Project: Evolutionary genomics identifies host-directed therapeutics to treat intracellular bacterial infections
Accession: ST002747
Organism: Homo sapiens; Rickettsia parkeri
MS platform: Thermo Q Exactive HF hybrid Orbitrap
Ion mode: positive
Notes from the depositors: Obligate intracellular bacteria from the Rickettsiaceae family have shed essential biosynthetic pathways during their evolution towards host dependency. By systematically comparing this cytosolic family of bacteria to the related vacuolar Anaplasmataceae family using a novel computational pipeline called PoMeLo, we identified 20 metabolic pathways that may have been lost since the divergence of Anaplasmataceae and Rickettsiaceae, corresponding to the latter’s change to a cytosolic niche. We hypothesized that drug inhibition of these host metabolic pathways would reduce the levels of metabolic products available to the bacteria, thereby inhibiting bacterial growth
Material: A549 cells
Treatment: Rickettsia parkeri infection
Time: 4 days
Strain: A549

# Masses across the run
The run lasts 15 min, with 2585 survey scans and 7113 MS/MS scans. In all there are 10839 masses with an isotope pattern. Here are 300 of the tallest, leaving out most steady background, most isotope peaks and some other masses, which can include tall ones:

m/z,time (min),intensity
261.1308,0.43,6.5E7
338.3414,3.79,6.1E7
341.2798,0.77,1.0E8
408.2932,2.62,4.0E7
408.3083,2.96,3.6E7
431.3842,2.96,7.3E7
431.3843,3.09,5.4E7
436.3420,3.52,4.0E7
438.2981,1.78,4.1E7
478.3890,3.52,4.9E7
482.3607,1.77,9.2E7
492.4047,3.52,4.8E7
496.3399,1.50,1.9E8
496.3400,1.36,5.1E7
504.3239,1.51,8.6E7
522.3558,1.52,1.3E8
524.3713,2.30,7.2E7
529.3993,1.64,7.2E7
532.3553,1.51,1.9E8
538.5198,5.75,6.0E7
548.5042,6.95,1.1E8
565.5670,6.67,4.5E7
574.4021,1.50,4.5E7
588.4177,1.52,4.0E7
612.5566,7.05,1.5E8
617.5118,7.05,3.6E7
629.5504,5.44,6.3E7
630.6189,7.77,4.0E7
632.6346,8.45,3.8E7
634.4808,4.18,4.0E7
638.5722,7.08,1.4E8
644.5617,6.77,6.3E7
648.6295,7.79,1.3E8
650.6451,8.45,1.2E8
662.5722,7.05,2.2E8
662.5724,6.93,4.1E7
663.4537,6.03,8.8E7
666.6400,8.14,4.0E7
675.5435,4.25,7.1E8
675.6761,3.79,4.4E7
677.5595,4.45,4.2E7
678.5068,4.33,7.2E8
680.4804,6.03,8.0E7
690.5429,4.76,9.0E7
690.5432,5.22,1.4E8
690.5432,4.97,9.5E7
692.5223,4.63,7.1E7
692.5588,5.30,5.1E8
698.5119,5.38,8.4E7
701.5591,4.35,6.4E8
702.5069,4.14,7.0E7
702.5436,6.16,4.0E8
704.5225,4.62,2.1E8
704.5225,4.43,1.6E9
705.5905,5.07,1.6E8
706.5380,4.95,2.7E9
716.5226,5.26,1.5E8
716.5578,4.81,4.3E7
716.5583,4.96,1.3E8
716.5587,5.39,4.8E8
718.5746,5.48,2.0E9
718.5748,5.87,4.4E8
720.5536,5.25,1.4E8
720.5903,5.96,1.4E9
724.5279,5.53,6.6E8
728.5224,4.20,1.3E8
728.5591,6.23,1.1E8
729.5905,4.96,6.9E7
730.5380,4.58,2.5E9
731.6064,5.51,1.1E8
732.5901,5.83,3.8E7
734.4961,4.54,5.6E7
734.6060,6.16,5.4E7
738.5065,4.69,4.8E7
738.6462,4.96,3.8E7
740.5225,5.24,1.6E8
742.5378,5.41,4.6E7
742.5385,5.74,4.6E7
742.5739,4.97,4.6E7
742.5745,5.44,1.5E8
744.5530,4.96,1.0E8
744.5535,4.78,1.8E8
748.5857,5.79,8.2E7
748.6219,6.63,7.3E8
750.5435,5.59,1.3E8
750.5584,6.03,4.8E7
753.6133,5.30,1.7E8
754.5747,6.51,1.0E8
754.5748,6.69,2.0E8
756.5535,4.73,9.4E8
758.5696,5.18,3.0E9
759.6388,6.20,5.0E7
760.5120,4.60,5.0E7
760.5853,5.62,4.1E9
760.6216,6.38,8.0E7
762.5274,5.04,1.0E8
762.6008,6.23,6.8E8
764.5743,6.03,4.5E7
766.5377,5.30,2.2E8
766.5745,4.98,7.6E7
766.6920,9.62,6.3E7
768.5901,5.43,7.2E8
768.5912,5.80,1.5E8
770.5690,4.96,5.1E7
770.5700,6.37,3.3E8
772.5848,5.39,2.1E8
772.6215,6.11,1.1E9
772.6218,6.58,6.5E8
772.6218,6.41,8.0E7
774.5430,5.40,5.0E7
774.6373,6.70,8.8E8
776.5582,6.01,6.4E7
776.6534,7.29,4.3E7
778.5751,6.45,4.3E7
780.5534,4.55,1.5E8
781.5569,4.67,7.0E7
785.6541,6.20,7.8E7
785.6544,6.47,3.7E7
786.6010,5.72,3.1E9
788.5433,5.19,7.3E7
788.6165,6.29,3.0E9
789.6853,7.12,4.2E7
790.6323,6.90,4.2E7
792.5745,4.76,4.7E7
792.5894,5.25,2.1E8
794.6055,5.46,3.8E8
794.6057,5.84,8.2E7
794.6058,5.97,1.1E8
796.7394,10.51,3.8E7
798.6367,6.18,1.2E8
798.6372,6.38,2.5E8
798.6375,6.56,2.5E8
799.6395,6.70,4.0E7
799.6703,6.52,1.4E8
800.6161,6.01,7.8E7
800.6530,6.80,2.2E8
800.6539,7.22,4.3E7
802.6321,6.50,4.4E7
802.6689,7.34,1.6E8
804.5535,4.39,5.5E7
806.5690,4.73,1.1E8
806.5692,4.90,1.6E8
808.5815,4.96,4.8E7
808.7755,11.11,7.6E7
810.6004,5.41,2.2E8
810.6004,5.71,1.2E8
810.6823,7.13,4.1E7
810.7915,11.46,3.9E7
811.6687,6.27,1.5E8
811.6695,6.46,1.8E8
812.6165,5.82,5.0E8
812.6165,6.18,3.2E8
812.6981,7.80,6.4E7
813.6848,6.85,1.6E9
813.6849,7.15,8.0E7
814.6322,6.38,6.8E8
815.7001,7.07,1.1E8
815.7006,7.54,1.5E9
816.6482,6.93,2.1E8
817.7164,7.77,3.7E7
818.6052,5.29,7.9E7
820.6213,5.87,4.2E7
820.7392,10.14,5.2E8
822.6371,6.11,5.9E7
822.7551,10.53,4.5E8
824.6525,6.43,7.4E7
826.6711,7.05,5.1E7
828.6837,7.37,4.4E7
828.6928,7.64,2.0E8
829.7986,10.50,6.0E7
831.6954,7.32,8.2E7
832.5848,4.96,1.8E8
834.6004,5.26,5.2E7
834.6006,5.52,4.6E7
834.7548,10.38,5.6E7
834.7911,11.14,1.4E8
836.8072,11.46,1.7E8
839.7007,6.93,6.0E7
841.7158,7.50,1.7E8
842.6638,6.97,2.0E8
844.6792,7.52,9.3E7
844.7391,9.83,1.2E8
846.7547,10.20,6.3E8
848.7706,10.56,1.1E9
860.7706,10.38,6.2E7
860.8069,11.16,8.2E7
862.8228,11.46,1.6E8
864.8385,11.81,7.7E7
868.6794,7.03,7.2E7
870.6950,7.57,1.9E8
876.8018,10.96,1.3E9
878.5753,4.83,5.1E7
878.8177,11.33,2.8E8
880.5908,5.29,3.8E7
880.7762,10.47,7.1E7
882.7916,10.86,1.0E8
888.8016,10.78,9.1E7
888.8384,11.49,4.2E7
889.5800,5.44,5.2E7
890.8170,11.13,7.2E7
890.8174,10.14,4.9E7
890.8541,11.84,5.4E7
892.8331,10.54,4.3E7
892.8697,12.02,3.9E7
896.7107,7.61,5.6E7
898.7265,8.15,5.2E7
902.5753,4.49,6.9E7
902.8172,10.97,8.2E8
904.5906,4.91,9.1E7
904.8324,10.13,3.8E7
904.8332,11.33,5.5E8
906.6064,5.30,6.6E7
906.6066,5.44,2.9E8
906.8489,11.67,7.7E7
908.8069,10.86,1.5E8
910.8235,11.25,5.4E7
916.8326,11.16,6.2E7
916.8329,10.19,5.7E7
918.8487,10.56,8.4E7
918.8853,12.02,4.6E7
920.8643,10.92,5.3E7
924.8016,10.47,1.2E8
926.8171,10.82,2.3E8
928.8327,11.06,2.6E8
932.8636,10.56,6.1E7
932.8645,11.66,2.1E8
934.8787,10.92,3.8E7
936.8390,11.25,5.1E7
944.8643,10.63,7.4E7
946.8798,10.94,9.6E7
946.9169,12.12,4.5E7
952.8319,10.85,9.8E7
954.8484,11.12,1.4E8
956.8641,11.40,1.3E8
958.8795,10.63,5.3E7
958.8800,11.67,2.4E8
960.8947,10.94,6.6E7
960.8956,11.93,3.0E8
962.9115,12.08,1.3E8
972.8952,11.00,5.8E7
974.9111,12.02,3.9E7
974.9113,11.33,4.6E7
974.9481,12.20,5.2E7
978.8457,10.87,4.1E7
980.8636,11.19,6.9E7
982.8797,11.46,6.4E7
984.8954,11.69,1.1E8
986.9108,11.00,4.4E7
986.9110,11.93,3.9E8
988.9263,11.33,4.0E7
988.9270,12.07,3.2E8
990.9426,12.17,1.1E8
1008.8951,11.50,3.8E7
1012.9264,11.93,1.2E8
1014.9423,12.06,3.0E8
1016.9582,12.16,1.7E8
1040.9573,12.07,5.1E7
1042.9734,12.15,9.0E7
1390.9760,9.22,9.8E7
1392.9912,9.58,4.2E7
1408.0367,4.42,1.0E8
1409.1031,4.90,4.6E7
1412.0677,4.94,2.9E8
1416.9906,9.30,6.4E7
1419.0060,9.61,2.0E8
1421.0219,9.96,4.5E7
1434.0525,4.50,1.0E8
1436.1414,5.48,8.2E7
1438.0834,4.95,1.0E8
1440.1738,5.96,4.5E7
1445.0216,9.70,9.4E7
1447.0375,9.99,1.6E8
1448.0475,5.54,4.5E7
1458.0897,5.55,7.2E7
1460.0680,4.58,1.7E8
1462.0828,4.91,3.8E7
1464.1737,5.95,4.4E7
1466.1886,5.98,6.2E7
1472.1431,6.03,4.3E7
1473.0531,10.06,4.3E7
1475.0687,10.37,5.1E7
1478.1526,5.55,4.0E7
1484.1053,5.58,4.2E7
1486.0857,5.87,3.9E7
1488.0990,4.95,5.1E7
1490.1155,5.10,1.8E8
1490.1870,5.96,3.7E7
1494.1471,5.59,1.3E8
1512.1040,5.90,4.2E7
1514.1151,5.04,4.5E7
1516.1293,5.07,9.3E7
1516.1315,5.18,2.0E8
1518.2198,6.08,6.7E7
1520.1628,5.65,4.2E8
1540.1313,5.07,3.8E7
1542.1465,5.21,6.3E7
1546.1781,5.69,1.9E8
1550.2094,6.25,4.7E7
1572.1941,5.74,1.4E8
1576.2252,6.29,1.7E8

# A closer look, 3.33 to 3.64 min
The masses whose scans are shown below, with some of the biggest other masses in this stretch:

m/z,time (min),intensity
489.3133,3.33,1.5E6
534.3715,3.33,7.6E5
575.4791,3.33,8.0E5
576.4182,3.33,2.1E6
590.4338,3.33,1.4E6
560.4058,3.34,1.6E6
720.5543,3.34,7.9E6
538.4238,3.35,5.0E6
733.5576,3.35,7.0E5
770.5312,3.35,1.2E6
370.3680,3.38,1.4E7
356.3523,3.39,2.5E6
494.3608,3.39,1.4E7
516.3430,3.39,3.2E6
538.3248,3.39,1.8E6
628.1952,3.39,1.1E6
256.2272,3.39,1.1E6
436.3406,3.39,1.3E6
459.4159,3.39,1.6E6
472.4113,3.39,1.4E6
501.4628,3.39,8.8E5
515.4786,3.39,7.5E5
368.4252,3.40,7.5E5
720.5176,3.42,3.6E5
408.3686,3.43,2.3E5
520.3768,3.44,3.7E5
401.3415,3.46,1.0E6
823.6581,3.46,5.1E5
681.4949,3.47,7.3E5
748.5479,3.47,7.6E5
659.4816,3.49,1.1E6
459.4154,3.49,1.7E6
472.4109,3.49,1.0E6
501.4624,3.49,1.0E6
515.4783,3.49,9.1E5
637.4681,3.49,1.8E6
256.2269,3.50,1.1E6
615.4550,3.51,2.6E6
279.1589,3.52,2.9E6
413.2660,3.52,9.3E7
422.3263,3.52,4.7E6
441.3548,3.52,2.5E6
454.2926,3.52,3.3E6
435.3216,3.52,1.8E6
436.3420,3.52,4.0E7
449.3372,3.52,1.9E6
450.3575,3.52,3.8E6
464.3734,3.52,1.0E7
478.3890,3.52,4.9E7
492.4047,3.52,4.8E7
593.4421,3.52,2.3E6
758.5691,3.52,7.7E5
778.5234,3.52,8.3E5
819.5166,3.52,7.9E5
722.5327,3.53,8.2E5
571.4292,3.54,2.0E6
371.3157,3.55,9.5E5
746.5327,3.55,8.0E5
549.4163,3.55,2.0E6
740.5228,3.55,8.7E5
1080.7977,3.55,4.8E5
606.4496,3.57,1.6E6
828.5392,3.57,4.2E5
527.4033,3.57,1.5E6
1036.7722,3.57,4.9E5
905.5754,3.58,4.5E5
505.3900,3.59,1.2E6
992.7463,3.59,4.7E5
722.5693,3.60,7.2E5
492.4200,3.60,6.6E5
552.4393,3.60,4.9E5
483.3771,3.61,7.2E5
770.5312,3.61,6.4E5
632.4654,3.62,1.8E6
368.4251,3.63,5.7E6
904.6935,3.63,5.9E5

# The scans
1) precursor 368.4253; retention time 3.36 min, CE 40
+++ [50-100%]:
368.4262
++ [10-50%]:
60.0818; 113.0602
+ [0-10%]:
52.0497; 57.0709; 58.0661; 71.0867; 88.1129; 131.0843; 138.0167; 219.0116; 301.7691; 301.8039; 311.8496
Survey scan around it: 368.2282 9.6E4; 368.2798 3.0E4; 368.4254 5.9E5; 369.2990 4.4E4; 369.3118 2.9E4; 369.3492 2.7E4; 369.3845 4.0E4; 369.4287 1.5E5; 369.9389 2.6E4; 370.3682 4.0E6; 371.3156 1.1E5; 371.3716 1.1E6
Tentatively docosyl(trimethyl)azanium, CCCCCCCCCCCCCCCCCCCCCC[N+](C)(C)C or a related isomer (C25H54N, [M]+). Estimated probability 0.70.
Fragment ions:
  57.0709 = C4H9+
  58.0661 = C3H8N+
  60.0818 = C3H10N+
  71.0867 = C5H11+
  88.1129 = C5H14N+
  368.4262 = C25H54N+ (precursor)

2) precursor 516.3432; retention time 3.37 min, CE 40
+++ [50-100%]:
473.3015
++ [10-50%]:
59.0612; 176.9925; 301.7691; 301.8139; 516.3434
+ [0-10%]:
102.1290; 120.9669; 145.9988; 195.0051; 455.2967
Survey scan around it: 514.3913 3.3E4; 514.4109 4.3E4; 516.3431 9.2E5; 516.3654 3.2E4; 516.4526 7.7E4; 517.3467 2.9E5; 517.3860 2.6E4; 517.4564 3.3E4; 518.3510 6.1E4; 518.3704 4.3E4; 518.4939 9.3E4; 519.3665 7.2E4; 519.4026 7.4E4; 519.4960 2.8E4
A weak lead: LPE O-20:1, C25H52NO6P, [M+Na]+. This scan alone may not settle the call. Estimated probability 0.64.
Fragment ions:
  102.1290 = C6H16N+
  145.9988 = C2H6NNaO3P+
  176.9925 = C3H7NaO5P+
  195.0051 = C3H9NaO6P+
  473.3015 = C23H47NaO6P+ loss of C2H5N
  516.3434 = C25H52NNaO6P+ (precursor)

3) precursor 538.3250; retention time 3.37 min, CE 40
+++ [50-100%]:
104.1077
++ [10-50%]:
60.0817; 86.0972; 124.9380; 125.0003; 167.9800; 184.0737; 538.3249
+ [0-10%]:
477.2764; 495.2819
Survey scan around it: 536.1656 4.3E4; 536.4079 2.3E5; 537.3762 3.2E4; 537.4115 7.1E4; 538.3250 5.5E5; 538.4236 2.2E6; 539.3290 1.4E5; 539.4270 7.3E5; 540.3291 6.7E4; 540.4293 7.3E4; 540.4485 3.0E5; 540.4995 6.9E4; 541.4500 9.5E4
Appears at about the same time as scan 2, and together they fit one molecule, C25H52NO6P, as [M+Na]+ there and [M+2Na-H]+ here. Going by this scan only: By mass alone: 104.1077 C5H14NO+, 86.0972 C5H12N+, 60.0817 C3H10N+. Often a marker: 104.1077 (choline); isomers are possible. Formula candidates: C27H50NNaO6P+ 0.30. The spectrum may be mixed.

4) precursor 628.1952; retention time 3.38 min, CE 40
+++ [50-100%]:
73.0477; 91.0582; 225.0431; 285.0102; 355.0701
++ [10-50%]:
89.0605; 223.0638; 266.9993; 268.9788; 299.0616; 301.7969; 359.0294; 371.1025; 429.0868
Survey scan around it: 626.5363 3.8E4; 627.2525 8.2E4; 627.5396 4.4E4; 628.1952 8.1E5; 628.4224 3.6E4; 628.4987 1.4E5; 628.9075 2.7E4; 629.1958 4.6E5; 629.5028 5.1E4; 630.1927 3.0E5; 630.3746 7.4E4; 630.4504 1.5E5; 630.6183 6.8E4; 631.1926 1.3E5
Likely siloxane background ion. Estimated probability 0.95.

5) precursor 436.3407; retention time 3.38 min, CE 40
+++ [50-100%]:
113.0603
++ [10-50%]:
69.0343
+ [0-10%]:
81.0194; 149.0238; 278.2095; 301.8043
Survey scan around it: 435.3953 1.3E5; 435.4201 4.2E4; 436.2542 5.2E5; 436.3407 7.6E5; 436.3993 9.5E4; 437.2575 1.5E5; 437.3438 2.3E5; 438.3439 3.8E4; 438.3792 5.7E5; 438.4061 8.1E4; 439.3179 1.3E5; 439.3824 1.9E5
C26H46NO4+; most likely C26H42O4 as [M+NH4]+. No structure assigned. Estimated probability 0.82.
Fragment ions:
  69.0343 = C4H5O+
  113.0603 = C6H9O2+
  149.0238 = C8H5O3+

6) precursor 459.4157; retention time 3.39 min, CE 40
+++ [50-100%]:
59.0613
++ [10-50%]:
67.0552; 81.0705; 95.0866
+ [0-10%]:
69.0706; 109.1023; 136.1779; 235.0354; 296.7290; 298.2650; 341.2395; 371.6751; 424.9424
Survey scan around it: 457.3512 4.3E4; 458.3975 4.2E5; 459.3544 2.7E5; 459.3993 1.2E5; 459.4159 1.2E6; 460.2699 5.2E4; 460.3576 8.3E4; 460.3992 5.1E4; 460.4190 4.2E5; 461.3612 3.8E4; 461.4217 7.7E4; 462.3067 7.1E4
By mass alone: 109.1023 C8H13+, 95.0866 C7H11+, 81.0705 C6H9+, 69.0706 C5H9+, 67.0552 C5H7+, 59.0613 C2H7N2+.

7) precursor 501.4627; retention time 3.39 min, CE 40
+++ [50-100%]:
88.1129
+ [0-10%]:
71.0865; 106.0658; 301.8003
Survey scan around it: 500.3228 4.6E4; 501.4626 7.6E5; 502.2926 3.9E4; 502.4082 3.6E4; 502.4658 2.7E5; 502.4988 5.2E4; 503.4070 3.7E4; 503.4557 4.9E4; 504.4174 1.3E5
Formula candidates: C29H61N2O4+ 0.79. Assuming C29H61N2O4+: assigned ions: 106.0658 C7H8N+, 88.1129 C5H14N+, 71.0865 C5H11+.

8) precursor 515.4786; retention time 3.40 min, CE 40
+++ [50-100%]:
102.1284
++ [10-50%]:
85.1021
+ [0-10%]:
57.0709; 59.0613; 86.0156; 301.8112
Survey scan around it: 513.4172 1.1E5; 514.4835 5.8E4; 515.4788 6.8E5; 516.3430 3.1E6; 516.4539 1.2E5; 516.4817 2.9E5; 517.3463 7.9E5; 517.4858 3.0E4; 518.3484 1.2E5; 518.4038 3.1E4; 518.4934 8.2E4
By mass alone: 102.1284 C6H16N+, 85.1021 C6H13+. Formula candidates: C30H63N2O4+ 0.39.

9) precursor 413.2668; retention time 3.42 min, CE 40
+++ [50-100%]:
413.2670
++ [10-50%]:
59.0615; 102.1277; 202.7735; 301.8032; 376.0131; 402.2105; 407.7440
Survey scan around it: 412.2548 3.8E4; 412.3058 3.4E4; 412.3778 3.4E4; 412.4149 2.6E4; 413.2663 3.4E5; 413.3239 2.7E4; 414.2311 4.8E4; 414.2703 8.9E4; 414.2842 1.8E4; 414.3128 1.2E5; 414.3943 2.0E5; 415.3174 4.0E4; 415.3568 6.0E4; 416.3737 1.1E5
Ion formula C24H38NaO4+; adduct and structure open. This scan alone may not settle the call.

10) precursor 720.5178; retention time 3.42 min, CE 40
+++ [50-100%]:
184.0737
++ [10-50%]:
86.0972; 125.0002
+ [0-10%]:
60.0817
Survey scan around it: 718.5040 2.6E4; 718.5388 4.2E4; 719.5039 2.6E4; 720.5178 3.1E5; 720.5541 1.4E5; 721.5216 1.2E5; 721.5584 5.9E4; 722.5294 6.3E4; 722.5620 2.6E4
A weak lead: PC 30:1;O, C38H75NO9P, [M]+. Estimated probability 0.87.
Fragment ions:
  60.0817 = C3H10N+
  86.0972 = C5H12N+
  125.0002 = C2H6O4P+
  184.0737 = C5H15NO4P+

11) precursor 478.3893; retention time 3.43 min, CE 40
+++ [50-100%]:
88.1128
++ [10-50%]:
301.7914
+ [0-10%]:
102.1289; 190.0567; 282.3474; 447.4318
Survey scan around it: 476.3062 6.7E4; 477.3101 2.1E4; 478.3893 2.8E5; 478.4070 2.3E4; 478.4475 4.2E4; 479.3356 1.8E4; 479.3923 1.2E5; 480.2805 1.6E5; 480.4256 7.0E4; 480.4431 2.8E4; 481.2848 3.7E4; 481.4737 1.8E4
Ion formula probably C29H52NO4+. Estimated probability 0.73.
Fragment ions:
  88.1128 = C5H14N+
  102.1289 = C6H16N+

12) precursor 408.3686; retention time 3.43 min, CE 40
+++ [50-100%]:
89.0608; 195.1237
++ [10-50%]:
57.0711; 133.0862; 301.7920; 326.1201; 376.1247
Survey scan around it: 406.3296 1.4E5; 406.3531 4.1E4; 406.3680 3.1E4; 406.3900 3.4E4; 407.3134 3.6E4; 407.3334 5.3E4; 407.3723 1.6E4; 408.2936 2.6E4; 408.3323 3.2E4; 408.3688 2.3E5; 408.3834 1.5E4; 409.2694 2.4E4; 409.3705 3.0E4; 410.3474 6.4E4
C22H50NO5+; most likely C22H46O5 as [M+NH4]+. No structure assigned. Estimated probability 0.79.
Structure candidates for C22H46O5 [M+NH4]+, most likely first:
  2-[2-[2-(2-tetradecoxyethoxy)ethoxy]ethoxy]ethanol, CCCCCCCCCCCCCCOCCOCCOCCOCCO, p=0.29
  CCCCCCCCCCCCC(C)OCCOCCOCCOCCO (in silico), p=0.03
  none of these, p=0.68
Fragment ions:
  57.0711 = C4H9+
  195.1237 = C8H19O5+

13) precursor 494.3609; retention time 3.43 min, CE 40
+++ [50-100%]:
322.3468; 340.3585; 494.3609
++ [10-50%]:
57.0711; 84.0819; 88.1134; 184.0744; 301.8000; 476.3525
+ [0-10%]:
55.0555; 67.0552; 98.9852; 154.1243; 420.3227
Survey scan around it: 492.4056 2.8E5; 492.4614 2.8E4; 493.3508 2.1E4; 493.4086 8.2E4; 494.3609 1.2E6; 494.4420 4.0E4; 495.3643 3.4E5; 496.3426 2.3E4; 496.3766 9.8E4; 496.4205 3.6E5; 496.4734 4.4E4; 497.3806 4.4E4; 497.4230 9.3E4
Appears at about the same time as scan 2, and together they fit one molecule, C25H52NO6P, as [M+Na]+ there and [M+H]+ here. That would make the ion C25H53NO6P+.
Fragment ions:
  55.0555 = C4H7+
  57.0711 = C4H9+
  67.0552 = C5H7+
  84.0819 = C5H10N+
  88.1134 = C5H14N+
  98.9852 = H4O4P+
  154.1243 = C9H16NO+
  184.0744 = C5H15NO4P+
  340.3585 = C22H46NO+
  476.3525 = C25H51NO5P+ loss of H2O
  494.3609 = C25H53NO6P+ (precursor)

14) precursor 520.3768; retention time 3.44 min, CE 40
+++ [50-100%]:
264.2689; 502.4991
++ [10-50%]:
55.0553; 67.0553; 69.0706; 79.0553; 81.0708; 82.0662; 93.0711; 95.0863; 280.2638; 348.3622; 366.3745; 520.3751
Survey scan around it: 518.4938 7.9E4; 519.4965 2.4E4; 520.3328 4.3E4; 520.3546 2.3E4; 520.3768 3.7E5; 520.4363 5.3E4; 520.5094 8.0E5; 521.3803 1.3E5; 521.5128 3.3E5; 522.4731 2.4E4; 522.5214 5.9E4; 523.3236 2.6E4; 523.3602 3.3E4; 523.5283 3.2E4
By mass alone: 95.0863 C7H11+, 82.0662 C5H8N+, 81.0708 C6H9+, 79.0553 C6H7+, 69.0706 C5H9+. The spectrum may be mixed.

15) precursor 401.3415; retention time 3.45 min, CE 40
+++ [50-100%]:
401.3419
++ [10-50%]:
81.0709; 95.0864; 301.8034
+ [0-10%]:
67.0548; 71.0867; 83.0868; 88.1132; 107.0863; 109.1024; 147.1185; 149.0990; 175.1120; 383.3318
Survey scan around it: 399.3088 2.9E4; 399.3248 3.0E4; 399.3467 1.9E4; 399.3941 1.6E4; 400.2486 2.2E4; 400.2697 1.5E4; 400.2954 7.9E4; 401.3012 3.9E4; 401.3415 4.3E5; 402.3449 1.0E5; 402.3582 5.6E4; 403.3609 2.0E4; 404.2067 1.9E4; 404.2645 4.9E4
Tentatively 7-Oxocholesterol, CC(C)CCCC(C)C1CCC2C3C(=O)C=C4CC(O)CCC4(C)C3CCC12C or a related isomer (C27H44O2, [M+H]+). Estimated probability 0.60.
Fragment ions:
  67.0548 = C5H7+
  71.0867 = C5H11+
  81.0709 = C6H9+
  83.0868 = C6H11+
  95.0864 = C7H11+
  107.0863 = C8H11+
  109.1024 = C8H13+
  147.1185 = C11H15+
  175.1120 = C12H15O+
  401.3419 = C27H45O2+ (precursor)

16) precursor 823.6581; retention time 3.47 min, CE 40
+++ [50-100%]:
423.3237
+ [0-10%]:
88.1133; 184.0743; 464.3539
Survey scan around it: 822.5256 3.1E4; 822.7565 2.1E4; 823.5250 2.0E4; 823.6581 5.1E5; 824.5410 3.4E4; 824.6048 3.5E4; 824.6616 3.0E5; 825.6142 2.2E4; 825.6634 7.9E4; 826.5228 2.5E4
Elutes with scan 15, and together they fit one molecule, C27H44O2, as [M+H]+ there and [2M+Na]+ here. So this ion is probably C54H88NaO4+.

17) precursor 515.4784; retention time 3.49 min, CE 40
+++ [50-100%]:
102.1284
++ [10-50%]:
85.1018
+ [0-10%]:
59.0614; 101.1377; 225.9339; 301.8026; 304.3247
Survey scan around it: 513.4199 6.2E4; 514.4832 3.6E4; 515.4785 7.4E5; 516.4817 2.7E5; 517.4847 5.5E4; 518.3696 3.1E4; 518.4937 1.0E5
By mass alone: 102.1284 C6H16N+, 85.1018 C6H13+. Formula candidates: C30H63N2O4+ 0.22.

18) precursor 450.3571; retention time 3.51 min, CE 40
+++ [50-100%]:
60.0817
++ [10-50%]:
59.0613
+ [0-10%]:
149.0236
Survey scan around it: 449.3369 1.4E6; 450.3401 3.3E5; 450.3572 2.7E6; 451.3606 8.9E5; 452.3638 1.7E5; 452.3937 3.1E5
Formula candidates: C27H48NO4+ 0.69. Assuming C27H48NO4+: fragment formulas: 149.0236 C8H5O3+, 60.0817 C3H10N+.

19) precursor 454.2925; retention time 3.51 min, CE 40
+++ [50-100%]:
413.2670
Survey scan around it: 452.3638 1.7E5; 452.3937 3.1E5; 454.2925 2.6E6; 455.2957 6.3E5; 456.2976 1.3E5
Ion formula probably C26H41NNaO4+. Another ion of the same compound would help confirm this.

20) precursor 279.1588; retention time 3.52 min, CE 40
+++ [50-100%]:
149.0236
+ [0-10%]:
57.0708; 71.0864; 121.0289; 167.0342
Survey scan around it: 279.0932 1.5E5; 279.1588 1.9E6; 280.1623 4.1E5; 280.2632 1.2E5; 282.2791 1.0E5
Tentatively MEHP, CCCCC(CC)COC(=O)c1ccccc1C(=O)O (C16H22O4, [M+H]+). Estimated probability 0.66.
Structure candidates for C16H22O4 [M+H]+, most likely first:
  MEHP, CCCCC(CC)COC(=O)c1ccccc1C(=O)O, p=0.66
  Octyl hydrogen phthalate, CCCCCCCCOC(=O)c1ccccc1C(=O)O, p=0.04
  none of these, p=0.30
Fragment ions:
  57.0708 = C4H9+
  71.0864 = C5H11+
  121.0289 = C7H5O2+
  149.0236 = C8H5O3+
  167.0342 = C8H7O4+

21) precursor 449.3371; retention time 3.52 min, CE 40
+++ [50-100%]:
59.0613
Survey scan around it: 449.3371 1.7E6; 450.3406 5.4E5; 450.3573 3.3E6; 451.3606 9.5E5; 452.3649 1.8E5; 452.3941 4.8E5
Ion formula probably C26H45N2O4+. This scan alone may not settle the call. Estimated probability 0.87.
Structure candidates for C26H41NO4 [M+NH4]+, most likely first:
  CC(CCC(=O)NCC(=O)O)C1CCC2C3CC=C4CC(O)CCC4(C)C3CCC12C, p=0.12
  none of these, p=0.88
Fragment ions:
  59.0613 = C2H7N2+

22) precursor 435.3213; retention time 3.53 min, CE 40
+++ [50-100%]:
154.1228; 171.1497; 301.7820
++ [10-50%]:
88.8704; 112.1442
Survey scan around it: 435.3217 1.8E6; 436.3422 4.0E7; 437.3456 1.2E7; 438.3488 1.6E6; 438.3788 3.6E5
Ion formula probably C25H43N2O4+. This scan alone may not settle the call. Much of the strong signal is not assigned to this ion.

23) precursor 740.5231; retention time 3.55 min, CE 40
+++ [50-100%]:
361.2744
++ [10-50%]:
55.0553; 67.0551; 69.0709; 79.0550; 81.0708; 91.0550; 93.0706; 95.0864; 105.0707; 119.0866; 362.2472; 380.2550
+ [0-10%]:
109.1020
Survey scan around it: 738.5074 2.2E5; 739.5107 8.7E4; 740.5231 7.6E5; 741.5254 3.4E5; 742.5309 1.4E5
Ion formula C41H75NO8P+; adduct and structure open. Estimated probability 0.97.
Fragment ions:
  55.0553 = C4H7+
  67.0551 = C5H7+
  69.0709 = C5H9+
  79.0550 = C6H7+
  81.0708 = C6H9+
  91.0550 = C7H7+
  93.0706 = C7H9+
  95.0864 = C7H11+
  105.0707 = C8H9+
  109.1020 = C8H13+
  119.0866 = C9H11+
  362.2472 = C18H37NO4P+

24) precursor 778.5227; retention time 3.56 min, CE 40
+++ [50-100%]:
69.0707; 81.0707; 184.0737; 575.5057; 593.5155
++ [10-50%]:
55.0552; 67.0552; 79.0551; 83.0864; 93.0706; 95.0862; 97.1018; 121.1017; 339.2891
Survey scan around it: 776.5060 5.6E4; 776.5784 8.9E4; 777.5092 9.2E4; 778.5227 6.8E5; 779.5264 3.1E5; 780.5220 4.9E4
Ion formula probably C40H77NO11P+. Estimated probability 0.80.
Fragment ions:
  55.0552 = C4H7+
  67.0552 = C5H7+
  69.0707 = C5H9+
  79.0551 = C6H7+
  81.0707 = C6H9+
  83.0864 = C6H11+
  93.0706 = C7H9+
  95.0862 = C7H11+
  97.1018 = C7H13+
  121.1017 = C9H13+
  184.0737 = C5H15NO4P+
  575.5057 = C37H67O4+

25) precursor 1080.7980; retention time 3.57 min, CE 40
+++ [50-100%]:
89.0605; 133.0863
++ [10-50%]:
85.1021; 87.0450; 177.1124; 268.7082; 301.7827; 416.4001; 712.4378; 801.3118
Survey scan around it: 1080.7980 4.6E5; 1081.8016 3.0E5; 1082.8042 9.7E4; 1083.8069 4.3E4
C54H114NO19+; most likely C54H110O19 as [M+NH4]+. No structure assigned. Estimated probability 0.84. Likely class: Organooxygen compounds.
Structure candidates for C54H110O19 [M+NH4]+, most likely first:
  CCCCCCCCCCCCCCCCCCOCCOCCOCCOCCOCCOCCOCCOCCOCCOCCOCCOCCOCCOCCOCCOCCOCCOCCO, p=0.48
  none of these, p=0.52
Fragment ions:
  85.1021 = C6H13+
  87.0450 = C4H7O2+
  89.0605 = C4H9O2+
  133.0863 = C6H13O3+
  177.1124 = C8H17O4+

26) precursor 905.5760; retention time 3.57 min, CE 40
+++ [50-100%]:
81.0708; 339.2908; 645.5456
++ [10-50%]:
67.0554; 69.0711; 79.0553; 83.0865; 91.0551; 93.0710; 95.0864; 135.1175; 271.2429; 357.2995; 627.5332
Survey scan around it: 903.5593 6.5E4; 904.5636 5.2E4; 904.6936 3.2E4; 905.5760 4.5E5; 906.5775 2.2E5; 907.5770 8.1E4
By mass alone: 135.1175 C10H15+, 95.0864 C7H11+, 93.0710 C7H9+, 91.0551 C7H7+, 83.0865 C6H11+, 81.0708 C6H9+. Often a marker: 91.0551 (benzyl or tropylium); isomers are possible.

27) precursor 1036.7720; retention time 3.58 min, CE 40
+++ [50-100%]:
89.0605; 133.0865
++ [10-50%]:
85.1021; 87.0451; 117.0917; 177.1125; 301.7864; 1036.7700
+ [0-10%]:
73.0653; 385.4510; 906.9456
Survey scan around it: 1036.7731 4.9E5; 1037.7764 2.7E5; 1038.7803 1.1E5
C52H110NO18+; most likely C52H106O18 as [M+NH4]+. No structure assigned. Estimated probability 0.80.
Structure candidates for C52H106O18 [M+NH4]+, most likely first:
  CCCCCCCCCCCCCCCCCCOCCOCCOCCOCCOCCOCCOCCOCCOCCOCCOCCOCCOCCOCCOCCOCCOCCO, p=0.48
  none of these, p=0.52
Fragment ions:
  73.0653 = C4H9O+
  85.1021 = C6H13+
  87.0451 = C4H7O2+
  89.0605 = C4H9O2+
  117.0917 = C6H13O2+
  133.0865 = C6H13O3+
  177.1125 = C8H17O4+
  1036.7700 = C52H110NO18+ (precursor)

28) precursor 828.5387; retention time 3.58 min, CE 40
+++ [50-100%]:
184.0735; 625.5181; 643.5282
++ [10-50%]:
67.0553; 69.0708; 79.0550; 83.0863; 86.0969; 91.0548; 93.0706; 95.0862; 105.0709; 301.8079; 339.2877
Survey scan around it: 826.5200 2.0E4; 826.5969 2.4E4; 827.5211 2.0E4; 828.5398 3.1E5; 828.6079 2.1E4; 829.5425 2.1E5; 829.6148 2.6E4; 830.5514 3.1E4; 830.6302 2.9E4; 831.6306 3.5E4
By mass alone: 105.0709 C8H9+, 95.0862 C7H11+, 93.0706 C7H9+, 91.0548 C7H7+, 86.0969 C5H12N+, 83.0863 C6H11+, 79.0550 C6H7+, 69.0708 C5H9+. Often a marker: 91.0548 (benzyl or tropylium); isomers are possible.

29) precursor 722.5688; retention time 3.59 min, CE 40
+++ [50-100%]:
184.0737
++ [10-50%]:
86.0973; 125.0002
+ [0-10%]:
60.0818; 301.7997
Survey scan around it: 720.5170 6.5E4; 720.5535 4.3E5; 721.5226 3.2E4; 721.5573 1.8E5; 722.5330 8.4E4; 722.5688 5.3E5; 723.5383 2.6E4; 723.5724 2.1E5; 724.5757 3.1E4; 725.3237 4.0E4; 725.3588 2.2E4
Formula candidates: C39H81NO8P+ 0.68. Top candidate: [M+H]+ of C39H80NO8P. Assuming C39H81NO8P+: assigned product ions: 184.0737 C5H15NO4P+, 125.0002 C2H6O4P+, 86.0973 C5H12N+, 60.0818 C3H10N+.

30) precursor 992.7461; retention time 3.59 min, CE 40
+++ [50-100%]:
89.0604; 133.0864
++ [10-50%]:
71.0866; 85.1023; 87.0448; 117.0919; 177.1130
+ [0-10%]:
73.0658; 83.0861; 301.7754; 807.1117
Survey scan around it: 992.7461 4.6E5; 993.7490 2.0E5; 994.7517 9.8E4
Tentatively CCCCCCCCCCCCCCCCCCOCCOCCOCCOCCOCCOCCOCCOCCOCCOCCOCCOCCOCCOCCOCCOCCO or a related isomer (C50H102O17, [M+NH4]+). Estimated probability 0.50.
Fragment ions:
  71.0866 = C5H11+
  73.0658 = C4H9O+
  83.0861 = C6H11+
  85.1023 = C6H13+
  87.0448 = C4H7O2+
  89.0604 = C4H9O2+
  117.0919 = C6H13O2+
  133.0864 = C6H13O3+
  177.1130 = C8H17O4+

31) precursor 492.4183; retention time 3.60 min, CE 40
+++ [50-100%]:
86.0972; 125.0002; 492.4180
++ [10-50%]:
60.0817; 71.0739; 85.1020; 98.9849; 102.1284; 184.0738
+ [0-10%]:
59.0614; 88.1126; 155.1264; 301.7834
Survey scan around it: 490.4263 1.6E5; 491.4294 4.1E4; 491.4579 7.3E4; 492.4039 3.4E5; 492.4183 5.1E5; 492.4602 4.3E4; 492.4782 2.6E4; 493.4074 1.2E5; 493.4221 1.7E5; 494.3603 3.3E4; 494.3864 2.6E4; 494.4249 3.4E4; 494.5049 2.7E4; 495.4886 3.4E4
Ion formula C27H59NO4P+; adduct and structure open. Estimated probability 0.98.
Fragment ions:
  60.0817 = C3H10N+
  85.1020 = C6H13+
  86.0972 = C5H12N+
  88.1126 = C5H14N+
  98.9849 = H4O4P+
  102.1284 = C6H16N+
  125.0002 = C2H6O4P+
  184.0738 = C5H15NO4P+
  492.4180 = C27H59NO4P+ (precursor)

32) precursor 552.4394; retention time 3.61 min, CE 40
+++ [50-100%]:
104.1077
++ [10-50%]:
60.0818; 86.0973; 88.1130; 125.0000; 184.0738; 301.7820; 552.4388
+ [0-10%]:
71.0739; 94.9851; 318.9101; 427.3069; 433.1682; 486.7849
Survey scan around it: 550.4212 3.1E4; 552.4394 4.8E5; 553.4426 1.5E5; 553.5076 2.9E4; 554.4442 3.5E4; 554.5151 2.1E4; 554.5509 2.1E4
A weak lead: LPC O-21:0, C29H62NO6P, [M+H]+. Estimated probability 0.66.
Fragment ions:
  60.0818 = C3H10N+
  86.0973 = C5H12N+
  88.1130 = C5H14N+
  104.1077 = C5H14NO+
  125.0000 = C2H6O4P+
  184.0738 = C5H15NO4P+
  552.4388 = C29H63NO6P+ (precursor)

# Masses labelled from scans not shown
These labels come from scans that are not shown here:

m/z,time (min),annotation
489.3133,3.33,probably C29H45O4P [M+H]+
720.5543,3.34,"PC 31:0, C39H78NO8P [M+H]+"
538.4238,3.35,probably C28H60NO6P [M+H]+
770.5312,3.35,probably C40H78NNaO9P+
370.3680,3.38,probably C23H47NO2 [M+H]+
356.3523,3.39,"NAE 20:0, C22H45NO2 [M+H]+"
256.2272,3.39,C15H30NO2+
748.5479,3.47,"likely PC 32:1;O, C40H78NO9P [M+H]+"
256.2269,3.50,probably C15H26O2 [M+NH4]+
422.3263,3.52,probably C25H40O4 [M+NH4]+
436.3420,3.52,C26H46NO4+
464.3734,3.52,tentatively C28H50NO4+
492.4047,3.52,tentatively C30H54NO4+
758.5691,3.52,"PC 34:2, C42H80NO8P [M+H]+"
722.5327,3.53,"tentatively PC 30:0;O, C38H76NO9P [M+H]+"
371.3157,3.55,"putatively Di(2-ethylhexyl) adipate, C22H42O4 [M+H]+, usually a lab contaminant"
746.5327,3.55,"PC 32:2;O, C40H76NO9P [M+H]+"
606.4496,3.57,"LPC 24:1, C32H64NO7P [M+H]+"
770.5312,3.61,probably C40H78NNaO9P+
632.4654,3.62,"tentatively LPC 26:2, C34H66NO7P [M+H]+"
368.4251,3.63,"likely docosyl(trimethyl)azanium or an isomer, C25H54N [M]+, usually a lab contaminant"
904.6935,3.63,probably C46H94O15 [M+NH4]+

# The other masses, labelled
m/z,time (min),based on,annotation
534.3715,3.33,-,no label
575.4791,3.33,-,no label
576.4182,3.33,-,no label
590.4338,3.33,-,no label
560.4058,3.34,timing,probably [M+Na]+ of the molecule that gives 538.4238 (C28H60NO6P)
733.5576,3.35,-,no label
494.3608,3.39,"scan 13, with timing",probably [M+H]+ of the molecule that gives 516.3430 (tentatively LPE O-20:1)
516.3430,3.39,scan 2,"tentatively LPE O-20:1, C25H52NO6P [M+Na]+"
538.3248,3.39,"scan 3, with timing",probably [M+2Na-H]+ of the molecule that gives 516.3430 (tentatively LPE O-20:1)
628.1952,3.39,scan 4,probably a siloxane background ion
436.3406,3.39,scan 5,probably C26H42O4 [M+NH4]+
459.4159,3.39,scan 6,no label
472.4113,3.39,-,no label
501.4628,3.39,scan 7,no label
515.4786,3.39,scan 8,no label
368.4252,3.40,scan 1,"tentatively docosyl(trimethyl)azanium or an isomer, C25H54N [M]+, usually a lab contaminant"
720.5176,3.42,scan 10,"tentatively PC 30:1;O, C38H75NO9P [M]+"
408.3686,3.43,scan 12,probably C22H46O5 [M+NH4]+
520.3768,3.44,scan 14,no label
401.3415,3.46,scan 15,"tentatively 7-Oxocholesterol or an isomer, C27H44O2 [M+H]+"
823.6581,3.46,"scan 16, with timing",probably [2M+Na]+ of the molecule that gives 401.3415 (tentatively 7-Oxocholesterol or an isomer)
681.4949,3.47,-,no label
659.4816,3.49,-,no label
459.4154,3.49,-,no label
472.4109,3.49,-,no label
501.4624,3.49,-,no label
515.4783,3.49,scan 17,no label
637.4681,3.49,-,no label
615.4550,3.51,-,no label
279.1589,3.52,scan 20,"tentatively MEHP, C16H22O4 [M+H]+, usually a lab contaminant"
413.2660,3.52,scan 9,probably C24H38NaO4+
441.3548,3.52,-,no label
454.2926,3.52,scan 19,tentatively C26H41NNaO4+
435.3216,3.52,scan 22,tentatively C25H43N2O4+ (the spectrum may be mixed)
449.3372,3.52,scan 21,tentatively C26H45N2O4+
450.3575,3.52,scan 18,no label
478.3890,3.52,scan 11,tentatively C29H52NO4+
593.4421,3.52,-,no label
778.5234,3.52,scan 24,tentatively C40H77NO11P+
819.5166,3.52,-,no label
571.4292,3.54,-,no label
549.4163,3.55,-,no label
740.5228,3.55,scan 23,C41H75NO8P+
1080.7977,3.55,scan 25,probably C54H110O19 [M+NH4]+
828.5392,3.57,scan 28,no label
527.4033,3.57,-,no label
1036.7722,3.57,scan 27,probably C52H106O18 [M+NH4]+
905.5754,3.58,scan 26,no label
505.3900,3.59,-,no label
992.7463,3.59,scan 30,"tentatively CCCCCCCCCCCCCCCCCCOCCOCCOCCOCCOCCOCCOCCOCCOCCOCCOCCOCCOCCOCCOCCOCCO or an isomer, C50H102O17 [M+NH4]+, usually a lab contaminant"
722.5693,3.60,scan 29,no label
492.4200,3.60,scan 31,C27H59NO4P+
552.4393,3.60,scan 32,"tentatively LPC O-21:0, C29H62NO6P [M+H]+"
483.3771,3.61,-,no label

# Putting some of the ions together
- At 3.35 min, 2 masses probably come from one molecule, C28H60NO6P: 538.4238 [M+H]+ and 560.4058 [M+Na]+.
- At 3.39 min, 3 masses probably come from one molecule, tentatively LPE O-20:1 (C25H52NO6P): 516.3430 [M+Na]+, 494.3608 [M+H]+ and 538.3248 [M+2Na-H]+.
- At 3.46 min, 2 masses probably come from one molecule, tentatively 7-Oxocholesterol or an isomer (C27H44O2): 401.3415 [M+H]+ and 823.6581 [2M+Na]+.